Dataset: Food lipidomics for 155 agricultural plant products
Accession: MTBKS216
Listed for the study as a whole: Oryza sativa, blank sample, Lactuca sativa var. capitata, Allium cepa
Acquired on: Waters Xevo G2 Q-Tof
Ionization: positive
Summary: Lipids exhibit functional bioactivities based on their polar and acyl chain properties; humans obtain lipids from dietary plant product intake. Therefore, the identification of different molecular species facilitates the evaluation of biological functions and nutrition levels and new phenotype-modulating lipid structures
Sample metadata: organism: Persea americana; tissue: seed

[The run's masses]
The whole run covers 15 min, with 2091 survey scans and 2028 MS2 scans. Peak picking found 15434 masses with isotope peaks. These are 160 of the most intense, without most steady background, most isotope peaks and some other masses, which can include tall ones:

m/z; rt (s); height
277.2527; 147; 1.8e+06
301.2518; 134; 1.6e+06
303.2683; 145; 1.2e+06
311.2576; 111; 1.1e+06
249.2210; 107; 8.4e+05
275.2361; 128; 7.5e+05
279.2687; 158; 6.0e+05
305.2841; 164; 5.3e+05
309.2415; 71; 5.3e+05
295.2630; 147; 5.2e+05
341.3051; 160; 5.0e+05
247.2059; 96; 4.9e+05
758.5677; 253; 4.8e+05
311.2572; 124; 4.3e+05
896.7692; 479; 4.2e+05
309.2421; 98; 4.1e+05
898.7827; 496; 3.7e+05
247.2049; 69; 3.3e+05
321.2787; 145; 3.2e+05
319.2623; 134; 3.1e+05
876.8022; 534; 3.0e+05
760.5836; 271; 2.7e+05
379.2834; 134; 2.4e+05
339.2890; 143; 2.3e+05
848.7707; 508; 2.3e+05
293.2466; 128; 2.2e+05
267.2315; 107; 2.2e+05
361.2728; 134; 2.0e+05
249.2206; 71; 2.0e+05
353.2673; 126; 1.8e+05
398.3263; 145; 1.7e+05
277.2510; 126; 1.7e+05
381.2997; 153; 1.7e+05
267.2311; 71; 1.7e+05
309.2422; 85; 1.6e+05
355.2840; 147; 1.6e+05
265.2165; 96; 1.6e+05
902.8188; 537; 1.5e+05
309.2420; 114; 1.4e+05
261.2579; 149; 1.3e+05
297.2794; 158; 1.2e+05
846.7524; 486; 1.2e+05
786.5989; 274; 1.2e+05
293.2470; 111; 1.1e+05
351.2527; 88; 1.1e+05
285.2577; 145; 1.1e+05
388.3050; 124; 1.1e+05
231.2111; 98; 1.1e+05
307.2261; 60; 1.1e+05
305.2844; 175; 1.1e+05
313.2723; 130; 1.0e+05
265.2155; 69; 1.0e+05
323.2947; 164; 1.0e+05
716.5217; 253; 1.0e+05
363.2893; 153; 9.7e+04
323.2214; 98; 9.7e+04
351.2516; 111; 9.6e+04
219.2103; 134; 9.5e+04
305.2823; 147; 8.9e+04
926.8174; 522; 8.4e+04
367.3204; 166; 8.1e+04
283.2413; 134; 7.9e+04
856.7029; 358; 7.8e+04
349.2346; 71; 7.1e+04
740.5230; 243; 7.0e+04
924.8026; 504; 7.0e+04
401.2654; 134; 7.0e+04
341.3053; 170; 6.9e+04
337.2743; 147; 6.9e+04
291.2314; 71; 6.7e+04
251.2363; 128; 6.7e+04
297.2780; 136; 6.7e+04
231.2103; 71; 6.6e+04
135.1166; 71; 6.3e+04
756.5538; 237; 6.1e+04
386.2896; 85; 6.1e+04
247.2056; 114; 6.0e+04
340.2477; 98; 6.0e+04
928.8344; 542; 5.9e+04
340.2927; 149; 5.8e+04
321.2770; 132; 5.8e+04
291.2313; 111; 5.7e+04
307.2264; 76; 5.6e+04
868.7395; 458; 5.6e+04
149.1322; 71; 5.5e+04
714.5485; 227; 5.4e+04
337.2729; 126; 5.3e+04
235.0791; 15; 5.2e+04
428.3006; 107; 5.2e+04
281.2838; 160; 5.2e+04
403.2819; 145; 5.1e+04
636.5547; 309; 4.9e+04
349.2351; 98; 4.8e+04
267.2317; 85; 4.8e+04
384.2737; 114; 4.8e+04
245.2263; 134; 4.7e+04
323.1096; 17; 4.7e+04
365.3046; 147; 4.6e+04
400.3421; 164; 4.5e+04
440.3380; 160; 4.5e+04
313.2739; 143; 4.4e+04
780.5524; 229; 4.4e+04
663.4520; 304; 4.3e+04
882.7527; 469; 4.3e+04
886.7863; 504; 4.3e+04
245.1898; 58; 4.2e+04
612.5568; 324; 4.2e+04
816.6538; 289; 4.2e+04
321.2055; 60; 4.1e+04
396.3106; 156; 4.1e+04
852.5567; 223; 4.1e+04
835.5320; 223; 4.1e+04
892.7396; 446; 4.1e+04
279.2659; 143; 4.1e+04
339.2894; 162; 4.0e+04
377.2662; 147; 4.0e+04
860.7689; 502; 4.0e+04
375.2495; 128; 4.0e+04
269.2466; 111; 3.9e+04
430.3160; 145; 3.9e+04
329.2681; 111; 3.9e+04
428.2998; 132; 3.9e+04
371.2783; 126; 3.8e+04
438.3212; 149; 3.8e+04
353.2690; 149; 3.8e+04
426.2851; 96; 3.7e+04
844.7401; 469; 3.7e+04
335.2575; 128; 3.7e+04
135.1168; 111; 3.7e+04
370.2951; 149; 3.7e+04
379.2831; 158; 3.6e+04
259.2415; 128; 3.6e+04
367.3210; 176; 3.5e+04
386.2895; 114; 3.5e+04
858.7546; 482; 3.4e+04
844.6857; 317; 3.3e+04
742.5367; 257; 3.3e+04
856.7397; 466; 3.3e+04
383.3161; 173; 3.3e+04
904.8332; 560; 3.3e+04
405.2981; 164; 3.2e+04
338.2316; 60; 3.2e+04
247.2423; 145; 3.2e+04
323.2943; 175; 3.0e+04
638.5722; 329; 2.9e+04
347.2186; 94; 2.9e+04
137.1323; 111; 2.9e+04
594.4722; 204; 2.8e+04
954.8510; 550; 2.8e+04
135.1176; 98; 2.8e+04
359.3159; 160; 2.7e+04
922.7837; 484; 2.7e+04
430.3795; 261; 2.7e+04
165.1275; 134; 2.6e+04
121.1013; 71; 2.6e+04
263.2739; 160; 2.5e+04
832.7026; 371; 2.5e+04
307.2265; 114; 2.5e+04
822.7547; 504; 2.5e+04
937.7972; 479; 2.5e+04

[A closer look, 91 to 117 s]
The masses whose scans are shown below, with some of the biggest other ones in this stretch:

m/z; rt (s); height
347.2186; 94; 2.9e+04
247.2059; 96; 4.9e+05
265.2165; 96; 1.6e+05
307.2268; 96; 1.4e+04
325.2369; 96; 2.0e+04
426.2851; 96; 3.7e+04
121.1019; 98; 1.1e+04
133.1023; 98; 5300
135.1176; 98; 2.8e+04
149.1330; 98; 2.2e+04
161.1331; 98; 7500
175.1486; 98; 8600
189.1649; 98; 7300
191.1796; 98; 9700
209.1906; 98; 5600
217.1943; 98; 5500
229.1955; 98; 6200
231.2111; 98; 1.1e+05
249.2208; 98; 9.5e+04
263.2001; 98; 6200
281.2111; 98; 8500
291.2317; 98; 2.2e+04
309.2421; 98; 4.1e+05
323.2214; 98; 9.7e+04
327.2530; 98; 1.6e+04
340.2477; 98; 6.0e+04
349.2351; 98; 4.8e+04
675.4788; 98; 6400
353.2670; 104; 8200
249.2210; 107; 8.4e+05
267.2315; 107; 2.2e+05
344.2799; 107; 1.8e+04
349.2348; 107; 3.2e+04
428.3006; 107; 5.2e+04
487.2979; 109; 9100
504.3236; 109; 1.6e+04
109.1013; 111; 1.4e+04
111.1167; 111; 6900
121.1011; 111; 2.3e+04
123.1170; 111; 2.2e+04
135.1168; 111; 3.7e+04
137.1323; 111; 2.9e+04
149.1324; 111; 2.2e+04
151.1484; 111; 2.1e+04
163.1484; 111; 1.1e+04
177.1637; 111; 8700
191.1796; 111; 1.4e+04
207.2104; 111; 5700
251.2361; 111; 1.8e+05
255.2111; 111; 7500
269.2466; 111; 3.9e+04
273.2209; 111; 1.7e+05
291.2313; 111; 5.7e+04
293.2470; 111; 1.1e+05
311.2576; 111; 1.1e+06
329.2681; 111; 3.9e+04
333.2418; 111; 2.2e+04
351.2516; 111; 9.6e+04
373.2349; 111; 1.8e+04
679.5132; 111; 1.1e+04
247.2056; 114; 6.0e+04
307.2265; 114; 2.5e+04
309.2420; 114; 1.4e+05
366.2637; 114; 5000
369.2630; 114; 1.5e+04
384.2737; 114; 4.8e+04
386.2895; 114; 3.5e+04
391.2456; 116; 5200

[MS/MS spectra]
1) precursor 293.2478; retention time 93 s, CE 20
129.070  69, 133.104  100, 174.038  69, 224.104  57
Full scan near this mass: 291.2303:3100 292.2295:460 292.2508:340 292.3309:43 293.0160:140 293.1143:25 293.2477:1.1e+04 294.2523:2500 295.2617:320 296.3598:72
Ion formula probably C19H33O2+. This scan alone may not settle the call. Much of the strong signal is not assigned to this ion.

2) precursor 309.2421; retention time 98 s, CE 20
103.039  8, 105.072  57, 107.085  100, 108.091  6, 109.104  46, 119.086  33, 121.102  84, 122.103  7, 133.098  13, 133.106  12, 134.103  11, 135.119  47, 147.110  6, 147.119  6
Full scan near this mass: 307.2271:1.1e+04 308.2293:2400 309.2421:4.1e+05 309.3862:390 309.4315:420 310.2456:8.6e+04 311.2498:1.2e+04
Ion formula C19H33O3+; adduct and structure open. This scan alone may not settle the call. Estimated probability 0.94.
Annotated peaks: 103.039: C4H7O3+ | 107.085: C8H11+ | 119.086: C9H11+ loss of C10H22O3

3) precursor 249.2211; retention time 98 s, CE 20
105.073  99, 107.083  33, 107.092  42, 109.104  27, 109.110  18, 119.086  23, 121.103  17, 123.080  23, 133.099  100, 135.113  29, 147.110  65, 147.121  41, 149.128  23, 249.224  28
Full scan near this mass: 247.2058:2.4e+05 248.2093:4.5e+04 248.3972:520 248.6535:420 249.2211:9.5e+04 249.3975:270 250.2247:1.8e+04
Ion formula C17H29O+; adduct and structure open. Much of the strong signal is not assigned to this ion.

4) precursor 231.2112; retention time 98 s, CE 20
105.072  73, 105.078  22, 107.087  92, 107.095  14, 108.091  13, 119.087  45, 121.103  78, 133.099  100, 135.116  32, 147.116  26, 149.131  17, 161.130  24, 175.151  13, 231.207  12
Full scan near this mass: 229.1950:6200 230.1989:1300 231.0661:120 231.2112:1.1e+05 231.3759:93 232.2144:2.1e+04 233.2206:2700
Ion formula probably C17H27+. This scan alone may not settle the call. Much of the strong signal is not assigned to this ion.

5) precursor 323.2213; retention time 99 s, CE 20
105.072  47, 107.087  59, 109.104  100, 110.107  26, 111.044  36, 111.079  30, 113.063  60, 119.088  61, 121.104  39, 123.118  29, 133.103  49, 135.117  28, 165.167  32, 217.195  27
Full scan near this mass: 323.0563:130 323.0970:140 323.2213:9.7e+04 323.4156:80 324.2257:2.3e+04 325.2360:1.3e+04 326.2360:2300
Ion formula probably C19H31O4+. Much of the strong signal is not assigned to this ion.

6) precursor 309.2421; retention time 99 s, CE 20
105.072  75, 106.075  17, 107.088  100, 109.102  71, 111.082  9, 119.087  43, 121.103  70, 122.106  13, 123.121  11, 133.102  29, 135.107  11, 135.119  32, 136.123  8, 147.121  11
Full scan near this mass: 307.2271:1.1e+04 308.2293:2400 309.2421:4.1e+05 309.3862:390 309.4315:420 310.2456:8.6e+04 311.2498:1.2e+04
Ion formula C19H33O3+; adduct and structure open. This scan alone may not settle the call. Much of the strong signal is not assigned to this ion.

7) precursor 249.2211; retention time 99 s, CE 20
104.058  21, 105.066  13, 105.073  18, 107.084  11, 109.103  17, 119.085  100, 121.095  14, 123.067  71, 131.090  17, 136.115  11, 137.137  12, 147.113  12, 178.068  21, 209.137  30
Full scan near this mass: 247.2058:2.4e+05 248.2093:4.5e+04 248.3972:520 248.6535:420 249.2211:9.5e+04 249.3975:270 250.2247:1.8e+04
Ion formula probably C17H29O+. Much of the strong signal is not assigned to this ion.

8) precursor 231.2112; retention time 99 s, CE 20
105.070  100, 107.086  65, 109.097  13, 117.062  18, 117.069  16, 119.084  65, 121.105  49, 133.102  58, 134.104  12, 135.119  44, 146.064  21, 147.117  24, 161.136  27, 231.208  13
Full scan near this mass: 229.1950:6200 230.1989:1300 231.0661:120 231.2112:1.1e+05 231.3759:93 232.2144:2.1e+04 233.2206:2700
Ion formula probably C17H27+. This scan alone may not settle the call. Estimated probability 0.79.
Annotated peaks: 105.070: C8H9+ loss of C9H18 | 107.086: C8H11+ loss of C9H16 | 117.069: C9H9+ loss of C8H18 | 133.102: C10H13+ loss of C7H14 | 147.117: C11H15+ loss of C6H12 | 231.208: C17H27+ precursor

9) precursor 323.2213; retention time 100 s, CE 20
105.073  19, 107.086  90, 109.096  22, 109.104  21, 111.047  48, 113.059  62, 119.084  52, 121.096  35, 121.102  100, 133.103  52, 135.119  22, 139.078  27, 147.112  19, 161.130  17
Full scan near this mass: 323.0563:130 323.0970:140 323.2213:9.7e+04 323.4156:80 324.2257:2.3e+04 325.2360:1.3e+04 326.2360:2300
Ion formula probably C19H31O4+. This scan alone may not settle the call. Much of the strong signal is not assigned to this ion.

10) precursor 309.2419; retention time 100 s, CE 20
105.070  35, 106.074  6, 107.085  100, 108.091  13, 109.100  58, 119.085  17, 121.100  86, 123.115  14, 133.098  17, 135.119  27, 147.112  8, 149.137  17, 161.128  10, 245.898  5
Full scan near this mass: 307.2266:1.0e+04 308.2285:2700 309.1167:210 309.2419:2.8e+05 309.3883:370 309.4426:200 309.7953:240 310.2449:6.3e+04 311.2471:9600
Ion formula C19H33O3+; adduct and structure open. This scan alone may not settle the call.

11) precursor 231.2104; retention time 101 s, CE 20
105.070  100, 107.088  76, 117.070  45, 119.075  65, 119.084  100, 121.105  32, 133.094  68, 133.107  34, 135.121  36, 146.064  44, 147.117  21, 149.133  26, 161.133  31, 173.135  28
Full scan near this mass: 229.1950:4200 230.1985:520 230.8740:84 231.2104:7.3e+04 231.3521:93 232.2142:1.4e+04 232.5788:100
Ion formula probably C17H27+. Much of the strong signal is not assigned to this ion.

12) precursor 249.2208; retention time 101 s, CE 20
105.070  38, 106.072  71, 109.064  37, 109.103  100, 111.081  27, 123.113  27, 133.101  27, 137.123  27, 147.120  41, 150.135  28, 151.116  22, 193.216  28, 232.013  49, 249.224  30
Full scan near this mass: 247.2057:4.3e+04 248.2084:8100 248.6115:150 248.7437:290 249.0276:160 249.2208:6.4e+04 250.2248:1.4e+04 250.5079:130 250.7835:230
Ion formula C17H29O+; adduct and structure open. This scan alone may not settle the call. Much of the strong signal is not assigned to this ion.

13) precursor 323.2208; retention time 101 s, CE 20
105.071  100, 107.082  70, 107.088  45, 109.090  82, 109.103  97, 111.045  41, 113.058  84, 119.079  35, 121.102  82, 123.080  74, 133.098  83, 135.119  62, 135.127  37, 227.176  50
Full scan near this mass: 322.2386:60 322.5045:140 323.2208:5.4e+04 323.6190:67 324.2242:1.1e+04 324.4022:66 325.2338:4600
Ion formula probably C19H31O4+. Much of the strong signal is not assigned to this ion.

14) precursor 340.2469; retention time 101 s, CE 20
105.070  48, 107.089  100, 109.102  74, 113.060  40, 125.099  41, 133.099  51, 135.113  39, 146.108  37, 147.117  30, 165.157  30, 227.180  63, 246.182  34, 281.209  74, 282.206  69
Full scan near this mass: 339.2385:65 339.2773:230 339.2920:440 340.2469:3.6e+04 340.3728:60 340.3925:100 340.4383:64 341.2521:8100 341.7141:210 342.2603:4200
Ion formula probably C19H34NO4+. This ion alone may not settle the call. Much of the strong signal is not assigned to this ion.

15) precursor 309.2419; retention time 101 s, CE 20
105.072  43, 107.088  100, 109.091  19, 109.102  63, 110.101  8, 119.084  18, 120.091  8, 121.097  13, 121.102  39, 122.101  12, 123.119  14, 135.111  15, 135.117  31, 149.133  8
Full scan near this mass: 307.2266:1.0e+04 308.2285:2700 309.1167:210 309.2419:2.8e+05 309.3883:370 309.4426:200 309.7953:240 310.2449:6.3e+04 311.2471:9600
Ion formula C19H33O3+; adduct and structure open. This scan alone may not settle the call. Much of the strong signal is not assigned to this ion.

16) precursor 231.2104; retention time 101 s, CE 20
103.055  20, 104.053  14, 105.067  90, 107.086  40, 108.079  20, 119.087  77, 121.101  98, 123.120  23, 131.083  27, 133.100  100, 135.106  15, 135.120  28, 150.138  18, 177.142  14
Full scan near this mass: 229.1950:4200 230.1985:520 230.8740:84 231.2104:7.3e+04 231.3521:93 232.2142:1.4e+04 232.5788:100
Ion formula probably C17H27+. Much of the strong signal is not assigned to this ion.

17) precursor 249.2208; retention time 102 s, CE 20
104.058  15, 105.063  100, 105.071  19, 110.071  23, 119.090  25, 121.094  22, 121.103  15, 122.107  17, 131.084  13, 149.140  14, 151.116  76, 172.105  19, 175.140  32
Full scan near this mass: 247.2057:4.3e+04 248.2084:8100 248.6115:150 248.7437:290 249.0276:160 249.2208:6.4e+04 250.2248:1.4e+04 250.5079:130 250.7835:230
Ion formula C17H29O+; adduct and structure open. This scan alone may not settle the call. Much of the strong signal is not assigned to this ion.

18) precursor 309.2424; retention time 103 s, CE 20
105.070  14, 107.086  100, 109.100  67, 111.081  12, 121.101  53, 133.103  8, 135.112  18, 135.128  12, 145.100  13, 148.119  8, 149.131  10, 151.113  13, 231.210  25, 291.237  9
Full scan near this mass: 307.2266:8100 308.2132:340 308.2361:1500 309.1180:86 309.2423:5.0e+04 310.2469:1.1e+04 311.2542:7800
Ion formula C19H33O3+; adduct and structure open. Estimated probability 0.96.
Annotated peaks: 105.070: C8H9+ | 107.086: C8H11+ | 111.081: C7H11O+ loss of C12H22O2 | 145.100: C11H13+ | 231.210: C17H27+ loss of C2H6O3

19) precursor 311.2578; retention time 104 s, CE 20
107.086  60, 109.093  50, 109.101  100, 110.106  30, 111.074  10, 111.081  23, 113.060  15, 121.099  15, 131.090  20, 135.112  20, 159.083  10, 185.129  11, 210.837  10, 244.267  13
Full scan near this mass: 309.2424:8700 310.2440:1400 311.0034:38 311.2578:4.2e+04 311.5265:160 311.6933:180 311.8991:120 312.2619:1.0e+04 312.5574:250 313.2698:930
Ion formula C19H35O3+; adduct and structure open. Estimated probability 0.92.
Candidates for C19H34O3 [M+H]+, with the chance of each: S-Methoprene, COC(C)(C)CCCC(C)CC=CC(C)=CC(=O)OC(C)C, p=33% | CCCOC(=O)C=C(C)C=CCC(C)CCCC(C)(C)OC, p=6% | something else, p=61%
Annotated peaks: 107.086: C8H11+ | 109.101: C8H13+ | 111.081: C7H11O+ | 113.060: C6H9O2+ loss of C13H26O

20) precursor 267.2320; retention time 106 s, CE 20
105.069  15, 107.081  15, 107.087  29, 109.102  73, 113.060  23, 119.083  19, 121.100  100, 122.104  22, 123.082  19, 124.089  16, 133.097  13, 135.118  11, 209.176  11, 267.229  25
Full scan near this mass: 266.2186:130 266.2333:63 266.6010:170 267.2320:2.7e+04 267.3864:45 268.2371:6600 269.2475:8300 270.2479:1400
Ion formula C17H31O2+; adduct and structure open. Estimated probability 0.91. Class: Prenol lipids.
Candidates for C17H30O2 [M+H]+, with the chance of each: Hydroprene, CCOC(=O)C=C(C)C=CCC(C)CCCC(C)C, p=32% | something else, p=68%
Annotated peaks: 105.069: C8H9+ | 109.102: C8H13+ loss of C9H18O2 | 113.060: C6H9O2+ loss of C11H22

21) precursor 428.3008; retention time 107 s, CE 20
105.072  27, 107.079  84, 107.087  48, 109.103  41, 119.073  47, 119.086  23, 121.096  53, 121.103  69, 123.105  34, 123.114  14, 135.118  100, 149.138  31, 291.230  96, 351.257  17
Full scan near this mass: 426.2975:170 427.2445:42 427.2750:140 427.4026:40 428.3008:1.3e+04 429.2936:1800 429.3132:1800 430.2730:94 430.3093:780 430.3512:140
Ion formula probably C23H42NO6+. This scan alone may not settle the call.

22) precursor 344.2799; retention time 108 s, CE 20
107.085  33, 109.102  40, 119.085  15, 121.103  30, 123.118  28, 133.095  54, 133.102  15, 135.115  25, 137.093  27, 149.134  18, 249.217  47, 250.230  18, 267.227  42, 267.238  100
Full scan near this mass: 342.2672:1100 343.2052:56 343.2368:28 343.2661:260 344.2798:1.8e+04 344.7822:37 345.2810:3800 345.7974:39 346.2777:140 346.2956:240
Fragments with one fitting formula: 133.102 C10H13+, 119.085 C9H11+, 109.102 C8H13+, 107.085 C8H11+.

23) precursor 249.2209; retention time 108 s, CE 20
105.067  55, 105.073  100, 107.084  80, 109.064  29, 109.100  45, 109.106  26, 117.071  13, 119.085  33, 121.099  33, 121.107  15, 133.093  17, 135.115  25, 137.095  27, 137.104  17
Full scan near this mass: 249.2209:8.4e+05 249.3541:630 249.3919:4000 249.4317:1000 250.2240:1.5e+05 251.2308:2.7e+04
Ion formula probably C17H29O+. This ion alone may not settle the call. Much of the strong signal is not assigned to this ion.

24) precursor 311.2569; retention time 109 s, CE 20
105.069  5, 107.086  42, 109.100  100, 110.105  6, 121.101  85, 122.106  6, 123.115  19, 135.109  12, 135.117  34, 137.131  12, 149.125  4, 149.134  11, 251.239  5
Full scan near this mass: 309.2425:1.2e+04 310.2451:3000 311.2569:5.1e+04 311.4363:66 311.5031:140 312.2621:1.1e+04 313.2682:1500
Ion formula C19H35O3+; adduct and structure open. Estimated probability 1.00.
Annotated peaks: 105.069: C8H9+ | 107.086: C8H11+ | 109.100: C8H13+ | 137.131: C10H17+ loss of C9H18O3 | 149.134: C11H17+ loss of C8H18O3

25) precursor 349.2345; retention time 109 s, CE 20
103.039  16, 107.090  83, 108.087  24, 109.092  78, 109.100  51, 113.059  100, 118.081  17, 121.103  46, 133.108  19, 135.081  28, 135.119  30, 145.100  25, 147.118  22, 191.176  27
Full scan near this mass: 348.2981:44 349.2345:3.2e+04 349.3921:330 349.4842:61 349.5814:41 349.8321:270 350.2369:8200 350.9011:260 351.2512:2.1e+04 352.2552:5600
Fragments with one fitting formula: 103.039 C4H7O3+.

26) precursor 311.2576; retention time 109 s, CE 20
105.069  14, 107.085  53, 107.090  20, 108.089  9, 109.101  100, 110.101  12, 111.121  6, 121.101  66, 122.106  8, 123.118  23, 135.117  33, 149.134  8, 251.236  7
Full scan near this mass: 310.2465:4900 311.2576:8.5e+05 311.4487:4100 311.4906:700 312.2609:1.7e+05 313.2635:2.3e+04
Ion formula C19H35O3+; adduct and structure open. Estimated probability 1.00.
Annotated peaks: 105.069: C8H9+ | 107.085: C8H11+ | 109.101: C8H13+ | 123.118: C9H15+ loss of C10H20O3 | 251.236: C17H31O+ loss of C2H4O2

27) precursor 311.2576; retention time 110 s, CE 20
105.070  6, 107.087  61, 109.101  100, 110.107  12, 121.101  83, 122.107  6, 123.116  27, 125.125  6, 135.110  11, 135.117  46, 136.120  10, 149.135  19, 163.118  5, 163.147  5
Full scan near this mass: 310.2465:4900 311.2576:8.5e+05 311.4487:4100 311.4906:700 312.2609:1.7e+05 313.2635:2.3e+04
Ion formula probably C19H35O3+. This ion alone may not settle the call. Estimated probability 0.86.
Annotated peaks: 105.070: C8H9+ | 109.101: C8H13+ | 123.116: C9H15+ loss of C10H20O3

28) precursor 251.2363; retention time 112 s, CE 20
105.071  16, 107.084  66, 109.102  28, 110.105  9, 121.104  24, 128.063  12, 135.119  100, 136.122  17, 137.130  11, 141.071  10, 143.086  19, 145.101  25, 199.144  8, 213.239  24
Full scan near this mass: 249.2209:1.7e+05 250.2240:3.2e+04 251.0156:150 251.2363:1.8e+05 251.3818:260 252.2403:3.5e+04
Ion formula probably C17H31O+. Much of the strong signal is not assigned to this ion.

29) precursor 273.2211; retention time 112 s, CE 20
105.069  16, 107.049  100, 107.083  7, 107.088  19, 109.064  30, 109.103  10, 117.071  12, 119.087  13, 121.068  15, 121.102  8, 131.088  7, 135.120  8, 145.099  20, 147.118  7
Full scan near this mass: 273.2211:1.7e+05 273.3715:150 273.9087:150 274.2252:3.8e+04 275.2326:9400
Ion formula C19H29O+; adduct and structure open. Estimated probability 0.94.
Annotated peaks: 105.069: C8H9+ loss of C11H20O | 107.049: C7H7O+ loss of C12H22 | 109.064: C7H9O+ loss of C12H20 | 147.118: C11H15+ loss of C8H14O

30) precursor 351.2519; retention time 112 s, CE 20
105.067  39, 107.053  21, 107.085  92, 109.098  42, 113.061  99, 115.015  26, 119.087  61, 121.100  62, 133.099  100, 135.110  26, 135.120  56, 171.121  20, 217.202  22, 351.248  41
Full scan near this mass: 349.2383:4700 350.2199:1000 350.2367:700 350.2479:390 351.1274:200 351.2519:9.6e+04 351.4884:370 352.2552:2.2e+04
Ion formula C21H35O4+; adduct and structure open. Much of the strong signal is not assigned to this ion.

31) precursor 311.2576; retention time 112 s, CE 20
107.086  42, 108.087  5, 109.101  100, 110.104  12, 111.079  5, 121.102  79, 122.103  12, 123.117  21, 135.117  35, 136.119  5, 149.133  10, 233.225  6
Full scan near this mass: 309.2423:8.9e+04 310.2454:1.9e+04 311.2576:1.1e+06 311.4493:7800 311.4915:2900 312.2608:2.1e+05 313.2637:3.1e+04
Ion formula C19H35O3+; adduct and structure open. Estimated probability 1.00.
Annotated peaks: 107.086: C8H11+ | 109.101: C8H13+ | 111.079: C7H11O+ | 123.117: C9H15+ loss of C10H20O3 | 149.133: C11H17+ loss of C8H18O3

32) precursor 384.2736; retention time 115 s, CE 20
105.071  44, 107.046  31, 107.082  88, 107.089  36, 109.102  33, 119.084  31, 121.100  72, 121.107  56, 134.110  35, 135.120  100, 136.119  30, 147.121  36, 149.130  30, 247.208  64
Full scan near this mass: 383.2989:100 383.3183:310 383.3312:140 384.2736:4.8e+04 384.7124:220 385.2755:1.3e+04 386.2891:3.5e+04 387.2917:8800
Ion formula probably C21H38NO5+. This scan alone may not settle the call. Much of the strong signal is not assigned to this ion.

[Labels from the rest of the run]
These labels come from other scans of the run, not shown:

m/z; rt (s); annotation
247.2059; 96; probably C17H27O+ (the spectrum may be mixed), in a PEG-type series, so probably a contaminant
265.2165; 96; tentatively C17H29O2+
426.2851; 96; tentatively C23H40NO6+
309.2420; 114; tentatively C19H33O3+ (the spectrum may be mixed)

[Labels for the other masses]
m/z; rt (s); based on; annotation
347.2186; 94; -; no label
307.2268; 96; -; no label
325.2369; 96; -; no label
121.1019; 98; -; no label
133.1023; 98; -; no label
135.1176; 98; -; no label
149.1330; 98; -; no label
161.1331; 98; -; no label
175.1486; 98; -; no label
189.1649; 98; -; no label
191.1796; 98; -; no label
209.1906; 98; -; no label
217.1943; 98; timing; probably an in-source fragment of the molecule that gives 323.2214 (tentatively C19H31O4+)
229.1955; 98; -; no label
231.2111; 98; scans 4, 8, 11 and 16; tentatively C17H27+ (the spectrum may be mixed)
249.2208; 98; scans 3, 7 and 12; probably C17H29O+ (the spectrum may be mixed)
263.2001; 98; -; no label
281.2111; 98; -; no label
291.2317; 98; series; probably a PEG-type polymer or detergent, one of a series with steps of C2H4O
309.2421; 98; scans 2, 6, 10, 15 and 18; probably C19H33O3+
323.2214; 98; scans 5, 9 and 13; tentatively C19H31O4+ (the spectrum may be mixed)
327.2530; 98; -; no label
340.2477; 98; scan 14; tentatively C19H34NO4+ (the spectrum may be mixed)
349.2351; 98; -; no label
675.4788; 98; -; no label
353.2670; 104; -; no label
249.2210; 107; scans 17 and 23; probably C17H29O+ (the spectrum may be mixed), in a PEG-type series, so probably a contaminant
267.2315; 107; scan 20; C17H31O2+
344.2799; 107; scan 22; no label
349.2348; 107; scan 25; no label
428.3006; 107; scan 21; tentatively C23H42NO6+
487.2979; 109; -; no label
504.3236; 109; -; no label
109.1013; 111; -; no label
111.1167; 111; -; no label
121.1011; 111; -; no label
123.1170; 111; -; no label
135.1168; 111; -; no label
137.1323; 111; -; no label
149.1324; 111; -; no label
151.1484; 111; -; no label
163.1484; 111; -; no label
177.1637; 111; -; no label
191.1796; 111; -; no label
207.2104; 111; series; probably a PEG-type polymer or detergent, one of a series with steps of C2H4O
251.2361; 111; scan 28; tentatively C17H31O+ (the spectrum may be mixed)
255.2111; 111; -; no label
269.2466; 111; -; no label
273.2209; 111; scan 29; C19H29O+
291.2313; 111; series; probably a PEG-type polymer or detergent, one of a series with steps of C2H4O
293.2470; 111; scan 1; tentatively C19H33O2+ (the spectrum may be mixed), in a PEG-type series, so probably a contaminant
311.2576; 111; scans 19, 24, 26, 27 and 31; C19H35O3+
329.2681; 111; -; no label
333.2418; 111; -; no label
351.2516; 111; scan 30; probably C21H35O4+ (the spectrum may be mixed)
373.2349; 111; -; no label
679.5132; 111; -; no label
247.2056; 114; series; probably a PEG-type polymer or detergent, one of a series with steps of C2H4O
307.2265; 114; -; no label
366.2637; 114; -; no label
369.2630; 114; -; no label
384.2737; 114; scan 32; tentatively C21H38NO5+ (the spectrum may be mixed)
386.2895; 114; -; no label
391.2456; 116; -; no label